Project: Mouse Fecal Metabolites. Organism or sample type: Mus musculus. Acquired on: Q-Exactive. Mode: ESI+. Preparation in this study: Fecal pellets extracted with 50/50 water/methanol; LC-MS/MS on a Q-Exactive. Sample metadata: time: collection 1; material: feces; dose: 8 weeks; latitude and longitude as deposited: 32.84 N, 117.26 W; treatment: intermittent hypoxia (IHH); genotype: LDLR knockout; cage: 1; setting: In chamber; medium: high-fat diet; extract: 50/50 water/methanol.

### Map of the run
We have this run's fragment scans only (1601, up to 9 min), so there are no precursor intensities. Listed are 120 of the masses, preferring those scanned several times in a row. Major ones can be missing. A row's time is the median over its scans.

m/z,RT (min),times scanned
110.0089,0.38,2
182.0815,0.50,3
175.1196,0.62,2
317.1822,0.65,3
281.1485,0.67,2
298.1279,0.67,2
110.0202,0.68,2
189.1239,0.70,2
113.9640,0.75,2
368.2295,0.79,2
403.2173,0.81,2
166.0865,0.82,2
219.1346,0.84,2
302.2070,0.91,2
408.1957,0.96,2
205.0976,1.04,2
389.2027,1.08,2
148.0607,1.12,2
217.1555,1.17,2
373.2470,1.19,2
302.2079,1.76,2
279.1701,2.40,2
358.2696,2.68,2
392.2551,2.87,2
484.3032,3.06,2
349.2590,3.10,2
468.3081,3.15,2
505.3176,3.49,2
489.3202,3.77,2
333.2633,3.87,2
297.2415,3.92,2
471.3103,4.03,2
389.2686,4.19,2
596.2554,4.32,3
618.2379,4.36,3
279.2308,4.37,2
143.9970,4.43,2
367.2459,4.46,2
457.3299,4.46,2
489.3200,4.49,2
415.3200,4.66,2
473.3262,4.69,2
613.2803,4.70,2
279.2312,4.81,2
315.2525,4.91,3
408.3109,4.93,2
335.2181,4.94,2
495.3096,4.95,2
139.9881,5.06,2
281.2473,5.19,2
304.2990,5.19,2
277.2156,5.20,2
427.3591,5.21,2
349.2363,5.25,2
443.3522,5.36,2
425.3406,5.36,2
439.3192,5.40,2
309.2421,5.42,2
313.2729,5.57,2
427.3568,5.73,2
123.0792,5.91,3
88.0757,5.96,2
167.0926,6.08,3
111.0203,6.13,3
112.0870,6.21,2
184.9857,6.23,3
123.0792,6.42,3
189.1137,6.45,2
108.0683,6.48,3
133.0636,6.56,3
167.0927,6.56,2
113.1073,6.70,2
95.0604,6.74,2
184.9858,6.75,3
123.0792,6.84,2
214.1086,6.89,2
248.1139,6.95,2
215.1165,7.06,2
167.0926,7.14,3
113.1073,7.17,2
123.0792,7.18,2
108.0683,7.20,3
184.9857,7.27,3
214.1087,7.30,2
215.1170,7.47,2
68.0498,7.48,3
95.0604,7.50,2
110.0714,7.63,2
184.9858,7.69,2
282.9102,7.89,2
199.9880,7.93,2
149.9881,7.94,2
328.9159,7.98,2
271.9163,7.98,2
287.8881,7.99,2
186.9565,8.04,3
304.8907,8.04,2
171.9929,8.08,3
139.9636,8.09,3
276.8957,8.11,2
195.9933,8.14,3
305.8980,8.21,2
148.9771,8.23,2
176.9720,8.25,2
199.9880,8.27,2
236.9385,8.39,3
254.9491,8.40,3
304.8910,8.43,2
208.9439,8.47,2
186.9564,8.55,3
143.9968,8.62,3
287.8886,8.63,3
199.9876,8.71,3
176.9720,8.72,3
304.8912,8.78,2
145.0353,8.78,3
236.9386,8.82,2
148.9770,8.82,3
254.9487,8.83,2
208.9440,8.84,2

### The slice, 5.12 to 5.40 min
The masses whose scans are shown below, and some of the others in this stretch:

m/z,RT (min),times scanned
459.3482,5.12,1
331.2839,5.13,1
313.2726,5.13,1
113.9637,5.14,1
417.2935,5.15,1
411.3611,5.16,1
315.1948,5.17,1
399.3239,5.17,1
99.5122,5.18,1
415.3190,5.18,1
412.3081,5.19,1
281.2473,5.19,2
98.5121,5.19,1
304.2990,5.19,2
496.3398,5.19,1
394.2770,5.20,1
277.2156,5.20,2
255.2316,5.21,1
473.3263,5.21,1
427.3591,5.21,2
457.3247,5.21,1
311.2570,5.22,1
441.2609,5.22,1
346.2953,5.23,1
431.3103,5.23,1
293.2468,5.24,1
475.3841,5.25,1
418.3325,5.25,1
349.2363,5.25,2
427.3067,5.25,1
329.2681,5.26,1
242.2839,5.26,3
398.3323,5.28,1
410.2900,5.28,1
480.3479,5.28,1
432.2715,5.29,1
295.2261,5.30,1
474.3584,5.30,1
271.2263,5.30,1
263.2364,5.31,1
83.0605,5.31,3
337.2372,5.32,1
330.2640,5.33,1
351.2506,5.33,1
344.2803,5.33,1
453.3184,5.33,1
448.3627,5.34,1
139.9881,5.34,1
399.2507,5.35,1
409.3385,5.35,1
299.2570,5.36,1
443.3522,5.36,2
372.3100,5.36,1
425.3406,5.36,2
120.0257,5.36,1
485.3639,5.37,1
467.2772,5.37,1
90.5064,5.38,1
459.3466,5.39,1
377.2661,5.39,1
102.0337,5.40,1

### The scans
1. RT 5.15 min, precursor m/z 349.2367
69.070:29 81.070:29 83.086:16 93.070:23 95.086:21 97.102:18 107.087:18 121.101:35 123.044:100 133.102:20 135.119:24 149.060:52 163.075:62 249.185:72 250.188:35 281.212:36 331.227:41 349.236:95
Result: Formula only (level 4): ion C21H33O4+; adduct uncertain.
Fragment ions:
- 69.070 C5H9+
- 81.070 C6H9+
- 83.086 C6H11+
- 93.070 C7H9+
- 95.086 C7H11+
- 97.102 C7H13+
- 107.087 C8H11+
- 121.101 C9H13+
- 123.044 C7H7O2+
- 133.102 C10H13+
- 149.060 C9H9O2+
- 163.075 C10H11O2+
- 249.185 C16H25O2+
- 281.212 C17H29O3+
- 331.227 C21H31O3+
- 349.236 C21H33O4+ (precursor)

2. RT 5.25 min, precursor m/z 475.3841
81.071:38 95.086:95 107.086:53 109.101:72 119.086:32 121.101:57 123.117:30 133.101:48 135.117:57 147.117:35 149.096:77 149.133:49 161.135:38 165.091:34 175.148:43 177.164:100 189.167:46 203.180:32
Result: Small ions: 149.133 C11H17+, 147.117 C11H15+, 135.117 C10H15+, 133.101 C10H13+, 123.117 C9H15+, 121.101 C9H13+, 119.086 C9H11+, 109.101 C8H13+, 107.086 C8H11+, 95.086 C7H11+, 81.071 C6H9+.

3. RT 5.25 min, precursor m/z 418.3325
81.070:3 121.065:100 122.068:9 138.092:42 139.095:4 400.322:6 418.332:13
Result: Ion C26H44NO3+, likely [M+H]+ of C26H43NO3; structure open. Estimated probability 0.82. Class: Phenols.
Fragment ions:
- 121.065 C8H9O+
- 138.092 C8H12NO+
- 400.322 C26H42NO2+
- 418.332 C26H44NO3+ (precursor)

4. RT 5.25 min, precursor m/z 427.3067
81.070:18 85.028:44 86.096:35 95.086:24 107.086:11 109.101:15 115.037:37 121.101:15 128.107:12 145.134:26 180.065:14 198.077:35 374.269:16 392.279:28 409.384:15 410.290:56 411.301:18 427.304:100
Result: Small ions: 121.101 C9H13+, 109.101 C8H13+, 107.086 C8H11+, 95.086 C7H11+, 86.096 C5H12N+, 85.028 C4H5O2+, 81.070 C6H9+. Possible markers: 86.096 (leucine or isoleucine immonium).

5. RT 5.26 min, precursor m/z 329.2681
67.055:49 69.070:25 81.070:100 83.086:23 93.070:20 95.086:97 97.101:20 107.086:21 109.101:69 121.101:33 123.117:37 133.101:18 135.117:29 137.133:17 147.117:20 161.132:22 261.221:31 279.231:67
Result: Ion C19H37O4+, likely [M+H]+ of C19H36O4; structure open. Estimated probability 0.86.
Fragment ions:
- 67.055 C5H7+
- 69.070 C5H9+
- 81.070 C6H9+
- 83.086 C6H11+
- 93.070 C7H9+
- 95.086 C7H11+
- 97.101 C7H13+
- 107.086 C8H11+
- 109.101 C8H13+
- 121.101 C9H13+
- 123.117 C9H15+
- 133.101 C10H13+
- 135.117 C10H15+
- 137.133 C10H17+
- 147.117 C11H15+
- 161.132 C12H17+
- 261.221 C18H29O+
- 279.231 C18H31O2+

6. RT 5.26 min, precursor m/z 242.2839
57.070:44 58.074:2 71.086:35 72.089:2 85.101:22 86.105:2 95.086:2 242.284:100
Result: Composition C16H36N+; not identified further. Estimated probability 1.00. Class: Organonitrogen compounds.
Fragment ions:
- 57.070 C4H9+
- 71.086 C5H11+
- 85.101 C6H13+
- 242.284 C16H36N+ (precursor)

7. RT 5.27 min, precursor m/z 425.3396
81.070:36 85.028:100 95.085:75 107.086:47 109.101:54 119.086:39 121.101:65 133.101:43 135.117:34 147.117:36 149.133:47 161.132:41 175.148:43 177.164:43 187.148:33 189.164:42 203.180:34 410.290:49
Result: Small ions: 149.133 C11H17+, 147.117 C11H15+, 135.117 C10H15+, 133.101 C10H13+, 121.101 C9H13+, 119.086 C9H11+, 109.101 C8H13+, 107.086 C8H11+, 95.085 C7H11+, 85.028 C4H5O2+, 81.070 C6H9+. Ranked ion formulas (unconfirmed): C24H45N2O4+, score 0.17.

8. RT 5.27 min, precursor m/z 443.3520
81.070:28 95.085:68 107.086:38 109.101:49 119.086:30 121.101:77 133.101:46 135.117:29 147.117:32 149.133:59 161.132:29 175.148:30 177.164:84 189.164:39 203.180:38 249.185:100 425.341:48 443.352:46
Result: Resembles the [M+H]+ spectrum of Soyaspongenol C (CC1(C)C=CC2(C)CCC3(C)C(=CCC4C5(C)CCC(O)C(C)(CO)C5CCC43C)C2C1, m/z 441.3727); the precursor differs by +O -CH2. So [M+H]+ of C29H46O3. The scaffold is a hypothesis.
Fragment ions:
- 81.070 C6H9+
- 95.085 C7H11+
- 107.086 C8H11+
- 109.101 C8H13+
- 119.086 C9H11+
- 121.101 C9H13+
- 133.101 C10H13+
- 135.117 C10H15+
- 147.117 C11H15+
- 149.133 C11H17+
- 161.132 C12H17+
- 175.148 C13H19+
- 177.164 C13H21+
- 189.164 C14H21+
- 203.180 C15H23+
- 249.185 C16H25O2+
- 425.341 C29H45O2+
- 443.352 C29H47O3+ (precursor)

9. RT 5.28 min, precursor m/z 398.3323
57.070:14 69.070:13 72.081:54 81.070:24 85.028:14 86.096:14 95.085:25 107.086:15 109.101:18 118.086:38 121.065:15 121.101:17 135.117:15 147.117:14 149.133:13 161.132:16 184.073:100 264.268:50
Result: Small ions: 149.133 C11H17+, 135.117 C10H15+, 121.101 C9H13+, 118.086 C5H12NO2+, 109.101 C8H13+, 107.086 C8H11+, 95.085 C7H11+, 86.096 C5H12N+, 85.028 C4H5O2+, 81.070 C6H9+, 72.081 C4H10N+, 69.070 C5H9+, 57.070 C4H9+.

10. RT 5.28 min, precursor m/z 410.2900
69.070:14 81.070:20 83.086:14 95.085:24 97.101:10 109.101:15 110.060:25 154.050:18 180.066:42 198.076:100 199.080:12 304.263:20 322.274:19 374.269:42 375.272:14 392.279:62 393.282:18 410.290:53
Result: Composition C23H40NO5+; not identified further. Estimated probability 0.96.
Fragment ions:
- 69.070 C5H9+
- 81.070 C6H9+
- 83.086 C6H11+
- 95.085 C7H11+
- 97.101 C7H13+
- 109.101 C8H13+
- 110.060 C6H8NO+
- 154.050 C7H8NO3+
- 180.066 C9H10NO3+
- 198.076 C9H12NO4+
- 304.263 C20H34NO+
- 322.274 C20H36NO2+
- 374.269 C23H36NO3+
- 392.279 C23H38NO4+
- 410.290 C23H40NO5+ (precursor)

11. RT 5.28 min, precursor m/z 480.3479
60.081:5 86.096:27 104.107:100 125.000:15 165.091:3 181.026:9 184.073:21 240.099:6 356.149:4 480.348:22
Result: Composition C24H51NO6P+; not identified further. Estimated probability 1.00. Class: Glycerophospholipids.
Fragment ions:
- 60.081 C3H10N+
- 86.096 C5H12N+
- 104.107 C5H14NO+
- 125.000 C2H6O4P+
- 181.026 C5H10O5P+
- 184.073 C5H15NO4P+
- 240.099 C8H19NO5P+
- 480.348 C24H51NO6P+ (precursor)

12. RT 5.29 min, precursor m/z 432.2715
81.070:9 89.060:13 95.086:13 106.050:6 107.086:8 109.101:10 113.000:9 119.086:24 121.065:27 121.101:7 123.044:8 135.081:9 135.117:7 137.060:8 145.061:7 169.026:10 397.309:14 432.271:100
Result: Composition C23H39NNaO5+; not identified further. This ion alone may not settle the call. Estimated probability 0.92.
Fragment ions:
- 81.070 C6H9+
- 95.086 C7H11+
- 106.050 C3H8NO3+
- 107.086 C8H11+
- 109.101 C8H13+
- 119.086 C9H11+
- 121.065 C8H9O+
- 121.101 C9H13+
- 123.044 C7H7O2+
- 135.081 C9H11O+
- 135.117 C10H15+
- 137.060 C8H9O2+
- 432.271 C23H39NNaO5+ (precursor)

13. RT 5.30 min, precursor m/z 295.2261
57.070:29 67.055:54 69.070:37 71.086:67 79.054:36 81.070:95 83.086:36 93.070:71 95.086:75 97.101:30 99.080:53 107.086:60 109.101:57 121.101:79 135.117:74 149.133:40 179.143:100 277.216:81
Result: Ion C18H31O3+, likely [M+H]+ of C18H30O3; structure open. Estimated probability 0.89.
Fragment ions:
- 57.070 C4H9+
- 67.055 C5H7+
- 69.070 C5H9+
- 71.086 C5H11+
- 79.054 C6H7+
- 81.070 C6H9+
- 83.086 C6H11+
- 93.070 C7H9+
- 95.086 C7H11+
- 97.101 C7H13+
- 99.080 C6H11O+
- 107.086 C8H11+
- 109.101 C8H13+
- 121.101 C9H13+
- 135.117 C10H15+
- 149.133 C11H17+
- 179.143 C12H19O+
- 277.216 C18H29O2+

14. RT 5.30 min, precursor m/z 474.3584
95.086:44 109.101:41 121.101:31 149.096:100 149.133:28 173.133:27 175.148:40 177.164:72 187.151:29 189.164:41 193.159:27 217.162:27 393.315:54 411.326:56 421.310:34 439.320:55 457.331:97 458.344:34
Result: Ion C29H48NO4+, likely [M+NH4]+ of C29H44O4; structure open. Estimated probability 0.96.
Possible structures for C29H44O4 [M+NH4]+ (probability):
- CC(C)=CCCC1=C2C(CC3(C)C2CC(O)C2C4(C)CCC(O)C(C)C4CCC23C)OC1=O: 0.06
- 30-Norhederagenin, C=C1CCC2(C(=O)O)CCC3(C)C(=CCC4C5(C)CCC(O)C(C)(CO)C5CCC43C)C2C1: 0.03
- CC1CCCC2(C(=O)O)CCC3(C)C(=CCC4C5(C)CC(=O)C(O)C(C)(C)C5CCC43C)C12: 0.03
- other: 0.88
Fragment ions:
- 95.086 C7H11+
- 109.101 C8H13+
- 121.101 C9H13+
- 149.096 C10H13O+
- 149.133 C11H17+
- 173.133 C13H17+
- 175.148 C13H19+
- 177.164 C13H21+
- 189.164 C14H21+
- 193.159 C13H21O+
- 393.315 C28H41O+
- 411.326 C28H43O2+
- 421.310 C29H41O2+
- 439.320 C29H43O3+
- 457.331 C29H45O4+

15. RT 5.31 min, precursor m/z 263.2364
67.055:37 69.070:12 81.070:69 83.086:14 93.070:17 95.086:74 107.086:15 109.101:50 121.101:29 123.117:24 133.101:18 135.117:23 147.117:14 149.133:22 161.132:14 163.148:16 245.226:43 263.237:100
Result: Composition C18H31O+; not identified further. Estimated probability 1.00. Class: Fatty Acyls.
Fragment ions:
- 67.055 C5H7+
- 69.070 C5H9+
- 81.070 C6H9+
- 83.086 C6H11+
- 93.070 C7H9+
- 95.086 C7H11+
- 107.086 C8H11+
- 109.101 C8H13+
- 121.101 C9H13+
- 123.117 C9H15+
- 133.101 C10H13+
- 135.117 C10H15+
- 147.117 C11H15+
- 149.133 C11H17+
- 161.132 C12H17+
- 163.148 C12H19+
- 245.226 C18H29+
- 263.237 C18H31O+ (precursor)

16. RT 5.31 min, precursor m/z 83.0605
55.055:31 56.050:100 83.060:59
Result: Ion C4H7N2+, likely [M+H]+ of C4H6N2; structure open. Estimated probability 0.97.
Possible structures for C4H6N2 [M+H]+ (probability):
- Fomepizole, Cc1cn[nH]c1: 0.38
- 4-methylimidazole, Cc1cnc[nH]1: 0.07
- other: 0.55
Fragment ions:
- 56.050 C3H6N+
- 83.060 C4H7N2+ (precursor)

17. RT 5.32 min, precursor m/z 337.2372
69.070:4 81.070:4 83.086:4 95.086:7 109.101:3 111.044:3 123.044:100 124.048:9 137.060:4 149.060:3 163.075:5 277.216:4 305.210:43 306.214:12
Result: Ion C20H33O4+, likely [M+H]+ of C20H32O4; structure open. Estimated probability 0.99.
Possible structures for C20H32O4 [M+H]+ (probability):
- COC(=O)CCCCCCCCCCCCc1cc(O)cc(O)c1 (in silico): 0.12
- other: 0.88
Fragment ions:
- 81.070 C6H9+
- 95.086 C7H11+
- 123.044 C7H7O2+
- 137.060 C8H9O2+
- 163.075 C10H11O2+
- 305.210 C19H29O3+

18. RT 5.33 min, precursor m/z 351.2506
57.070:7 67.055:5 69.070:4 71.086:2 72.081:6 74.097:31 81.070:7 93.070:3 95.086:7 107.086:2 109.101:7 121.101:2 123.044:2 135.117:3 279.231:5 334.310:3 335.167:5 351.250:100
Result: Elutes with scan 5, and together they fit one molecule, C19H36O4, as [M+H]+ there and [M+Na]+ here. So this ion is probably C19H36NaO4+.

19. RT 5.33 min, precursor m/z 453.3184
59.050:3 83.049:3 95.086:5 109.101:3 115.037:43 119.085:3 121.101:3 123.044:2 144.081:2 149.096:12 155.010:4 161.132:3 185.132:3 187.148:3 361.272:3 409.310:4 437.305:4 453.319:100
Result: Best ion formula, uncertain: C24H46NaO6+. A better scan would help confirm this. Estimated probability 0.72.
Fragment ions:
- 59.050 C3H7O+
- 83.049 C5H7O+
- 95.086 C7H11+
- 109.101 C8H13+
- 115.037 C3H8NaO3+
- 119.085 C9H11+
- 121.101 C9H13+
- 123.044 C7H7O2+
- 149.096 C10H13O+
- 161.132 C12H17+
- 185.132 C14H17+
- 187.148 C14H19+
- 453.319 C24H46NaO6+ (precursor)

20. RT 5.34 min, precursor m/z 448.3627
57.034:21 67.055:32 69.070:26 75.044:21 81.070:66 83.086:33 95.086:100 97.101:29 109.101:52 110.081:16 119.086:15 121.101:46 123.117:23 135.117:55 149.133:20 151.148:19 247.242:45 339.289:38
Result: Tentatively Diglyceryl monooleate, CCCCCCCCC=CCCCCCCCC(=O)OCC(O)COCC(O)CO or a related isomer (C24H46O6, [M+NH4]+). Estimated probability 0.51. Class: Glycerolipids.
Possible structures for C24H46O6 [M+NH4]+ (probability):
- Diglyceryl monooleate, CCCCCCCCC=CCCCCCCCC(=O)OCC(O)COCC(O)CO: 0.28
- [2-(2,3-dihydroxypropoxy)-3-hydroxypropyl] octadec-9-enoate, CCCCCCCCC=CCCCCCCCC(=O)OCC(CO)OCC(O)CO: 0.09
- CCCCCCCCC=CCCCCCCCC(=O)OC(CO)COCC(O)CO: 0.06
- other: 0.57
Fragment ions:
- 57.034 C3H5O+
- 67.055 C5H7+
- 69.070 C5H9+
- 75.044 C3H7O2+
- 81.070 C6H9+
- 83.086 C6H11+
- 95.086 C7H11+
- 97.101 C7H13+
- 109.101 C8H13+
- 119.086 C9H11+
- 121.101 C9H13+
- 123.117 C9H15+
- 135.117 C10H15+
- 149.133 C11H17+
- 151.148 C11H19+
- 339.289 C21H39O3+

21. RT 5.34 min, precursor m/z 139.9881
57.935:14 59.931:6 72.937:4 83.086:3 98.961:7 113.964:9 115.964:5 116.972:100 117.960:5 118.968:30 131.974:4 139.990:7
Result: Reads as inorganic or metal-containing ion. Estimated probability 0.80.

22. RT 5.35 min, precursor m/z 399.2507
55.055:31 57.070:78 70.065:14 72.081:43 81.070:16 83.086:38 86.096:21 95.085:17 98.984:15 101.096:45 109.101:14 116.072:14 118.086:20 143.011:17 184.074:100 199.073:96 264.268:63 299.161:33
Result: Small ions: 118.086 C5H12NO2+, 116.072 C5H10NO2+, 109.101 C8H13+, 95.085 C7H11+, 86.096 C5H12N+, 83.086 C6H11+, 81.070 C6H9+, 72.081 C4H10N+, 70.065 C4H8N+, 57.070 C4H9+, 55.055 C4H7+. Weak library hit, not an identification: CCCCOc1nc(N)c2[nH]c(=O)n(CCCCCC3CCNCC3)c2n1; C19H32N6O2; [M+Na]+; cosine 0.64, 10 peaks.

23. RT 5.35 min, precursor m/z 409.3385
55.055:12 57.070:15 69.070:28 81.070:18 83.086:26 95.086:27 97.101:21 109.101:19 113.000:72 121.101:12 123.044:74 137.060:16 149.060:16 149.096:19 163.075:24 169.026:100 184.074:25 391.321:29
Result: Small ions: 121.101 C9H13+, 109.101 C8H13+, 97.101 C7H13+, 95.086 C7H11+, 83.086 C6H11+, 81.070 C6H9+, 69.070 C5H9+, 57.070 C4H9+, 55.055 C4H7+.

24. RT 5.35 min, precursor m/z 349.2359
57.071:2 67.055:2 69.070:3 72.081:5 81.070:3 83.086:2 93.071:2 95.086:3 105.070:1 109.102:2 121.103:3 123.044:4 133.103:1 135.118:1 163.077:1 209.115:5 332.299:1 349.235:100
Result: Best ion formula, uncertain: C19H34NaO4+. A better scan would help confirm this. Estimated probability 0.73.
Fragment ions:
- 57.071 C4H9+
- 67.055 C5H7+
- 69.070 C5H9+
- 81.070 C6H9+
- 83.086 C6H11+
- 93.071 C7H9+
- 95.086 C7H11+
- 105.070 C8H9+
- 109.102 C8H13+
- 121.103 C9H13+
- 123.044 C7H7O2+
- 133.103 C10H13+
- 135.118 C10H15+
- 163.077 C10H11O2+
- 209.115 C10H18NaO3+
- 349.235 C19H34NaO4+ (precursor)

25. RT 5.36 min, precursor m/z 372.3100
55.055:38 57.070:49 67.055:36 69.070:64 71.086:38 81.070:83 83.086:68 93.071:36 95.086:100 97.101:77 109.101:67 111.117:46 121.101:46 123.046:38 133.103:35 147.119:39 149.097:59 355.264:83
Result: Composition C21H42NO4+; not identified further. Estimated probability 0.99.
Fragment ions:
- 55.055 C4H7+
- 57.070 C4H9+
- 67.055 C5H7+
- 69.070 C5H9+
- 71.086 C5H11+
- 81.070 C6H9+
- 83.086 C6H11+
- 93.071 C7H9+
- 95.086 C7H11+
- 97.101 C7H13+
- 109.101 C8H13+
- 111.117 C8H15+
- 121.101 C9H13+
- 123.046 C7H7O2+
- 133.103 C10H13+
- 149.097 C10H13O+

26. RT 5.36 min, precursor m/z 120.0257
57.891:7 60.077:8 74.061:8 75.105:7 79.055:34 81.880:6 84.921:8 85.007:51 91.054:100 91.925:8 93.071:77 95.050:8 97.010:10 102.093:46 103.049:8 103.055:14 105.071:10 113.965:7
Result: Not annotated.

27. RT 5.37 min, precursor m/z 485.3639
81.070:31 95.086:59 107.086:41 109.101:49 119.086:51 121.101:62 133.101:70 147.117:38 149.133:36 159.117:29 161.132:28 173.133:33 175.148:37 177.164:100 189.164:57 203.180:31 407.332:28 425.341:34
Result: Mass differences fit C2H4O2 to 425.341. Small ions: 159.117 C12H15+, 149.133 C11H17+, 147.117 C11H15+, 133.101 C10H13+, 121.101 C9H13+, 119.086 C9H11+, 109.101 C8H13+, 107.086 C8H11+, 95.086 C7H11+, 81.070 C6H9+.

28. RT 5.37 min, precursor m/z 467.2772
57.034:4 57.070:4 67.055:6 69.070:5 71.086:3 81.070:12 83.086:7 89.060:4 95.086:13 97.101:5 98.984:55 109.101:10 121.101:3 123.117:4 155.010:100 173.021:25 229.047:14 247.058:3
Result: Composition C22H44O8P+; not identified further. Estimated probability 0.99. Class: Glycerophospholipids.
Fragment ions:
- 57.034 C3H5O+
- 67.055 C5H7+
- 69.070 C5H9+
- 81.070 C6H9+
- 83.086 C6H11+
- 89.060 C4H9O2+
- 95.086 C7H11+
- 97.101 C7H13+
- 98.984 H4O4P+
- 109.101 C8H13+
- 155.010 C3H8O5P+
- 173.021 C3H10O6P+
- 229.047 C6H14O7P+

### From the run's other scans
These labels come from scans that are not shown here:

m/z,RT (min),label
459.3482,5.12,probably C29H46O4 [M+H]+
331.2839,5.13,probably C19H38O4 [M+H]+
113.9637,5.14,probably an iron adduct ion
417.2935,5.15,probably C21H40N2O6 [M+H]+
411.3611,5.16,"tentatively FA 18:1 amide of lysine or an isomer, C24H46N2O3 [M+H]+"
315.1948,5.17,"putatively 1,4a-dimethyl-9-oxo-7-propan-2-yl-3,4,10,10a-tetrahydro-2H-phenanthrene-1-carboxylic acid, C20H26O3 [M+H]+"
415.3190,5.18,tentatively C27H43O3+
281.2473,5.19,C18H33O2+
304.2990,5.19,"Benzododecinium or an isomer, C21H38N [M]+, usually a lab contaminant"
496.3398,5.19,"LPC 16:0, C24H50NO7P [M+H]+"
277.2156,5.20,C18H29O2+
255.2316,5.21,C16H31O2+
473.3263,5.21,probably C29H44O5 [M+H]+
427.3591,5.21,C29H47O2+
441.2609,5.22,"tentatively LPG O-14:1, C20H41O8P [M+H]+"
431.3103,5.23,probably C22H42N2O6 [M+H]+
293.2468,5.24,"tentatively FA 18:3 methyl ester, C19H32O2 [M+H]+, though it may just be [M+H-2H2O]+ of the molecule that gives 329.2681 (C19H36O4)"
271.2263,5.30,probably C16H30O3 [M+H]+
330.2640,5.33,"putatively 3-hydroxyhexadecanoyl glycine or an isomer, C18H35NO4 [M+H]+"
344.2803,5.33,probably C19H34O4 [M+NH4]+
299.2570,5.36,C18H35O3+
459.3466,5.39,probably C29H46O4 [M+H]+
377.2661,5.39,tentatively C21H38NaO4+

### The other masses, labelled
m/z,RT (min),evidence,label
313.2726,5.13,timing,probably [M+H-H2O]+ of the molecule that gives 331.2839 (C19H38O4)
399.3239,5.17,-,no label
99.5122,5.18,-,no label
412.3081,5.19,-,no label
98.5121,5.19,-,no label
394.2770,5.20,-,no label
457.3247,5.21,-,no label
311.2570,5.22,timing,probably [M+H-H2O]+ of the molecule that gives 329.2681 (C19H36O4)
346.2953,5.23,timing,probably [M+NH4]+ of the molecule that gives 329.2681 (C19H36O4)
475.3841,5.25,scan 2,no label
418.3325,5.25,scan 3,probably C26H43NO3 [M+H]+
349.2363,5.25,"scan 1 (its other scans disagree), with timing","C21H33O4+, though it may just be [M+Na]+ of the molecule that gives 344.2803 (C19H34O4)"
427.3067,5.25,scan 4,no label
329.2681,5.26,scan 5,probably C19H36O4 [M+H]+
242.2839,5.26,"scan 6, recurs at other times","C16H36N+ (perhaps background, or a peak's tail)"
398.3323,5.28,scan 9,no label
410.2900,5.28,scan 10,C23H40NO5+
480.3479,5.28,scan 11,C24H51NO6P+
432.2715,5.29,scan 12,probably C23H39NNaO5+
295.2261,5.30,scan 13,probably C18H30O3 [M+H]+
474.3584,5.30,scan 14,probably C29H44O4 [M+NH4]+
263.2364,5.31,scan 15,C18H31O+
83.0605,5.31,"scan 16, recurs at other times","probably C4H6N2 [M+H]+ (perhaps background, or a peak's tail)"
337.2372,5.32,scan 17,probably C20H32O4 [M+H]+
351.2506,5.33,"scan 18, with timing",probably [M+Na]+ of the molecule that gives 329.2681 (C19H36O4)
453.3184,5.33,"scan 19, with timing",probably [M+Na]+ of the molecule that gives 448.3627 (tentatively Diglyceryl monooleate or an isomer)
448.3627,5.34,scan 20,"tentatively Diglyceryl monooleate or an isomer, C24H46O6 [M+NH4]+"
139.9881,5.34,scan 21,probably an inorganic or metal-containing ion
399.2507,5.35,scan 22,no label
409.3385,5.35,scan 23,no label
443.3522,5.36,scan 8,probably C29H46O3 [M+H]+
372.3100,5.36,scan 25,C21H42NO4+
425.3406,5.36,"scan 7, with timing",probably [M+H-H2O]+ of the molecule that gives 443.3522 (C29H46O3)
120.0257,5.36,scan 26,no label
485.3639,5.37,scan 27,no label
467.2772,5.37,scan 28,C22H44O8P+
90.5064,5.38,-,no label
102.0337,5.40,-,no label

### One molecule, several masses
- At 5.13 min, 2 masses probably come from one molecule, C19H38O4: 331.2839 [M+H]+ and 313.2726 [M+H-H2O]+.
- At 5.26 min, 4 masses probably come from one molecule, C19H36O4: 329.2681 [M+H]+, 351.2506 [M+Na]+, 346.2953 [M+NH4]+ and 311.2570 [M+H-H2O]+.
- At 5.34 min, 2 masses probably come from one molecule, tentatively Diglyceryl monooleate or an isomer (C24H46O6): 448.3627 [M+NH4]+ and 453.3184 [M+Na]+.
- At 5.36 min, 2 masses probably come from one molecule, C29H46O3: 443.3522 [M+H]+ and 425.3406 [M+H-H2O]+.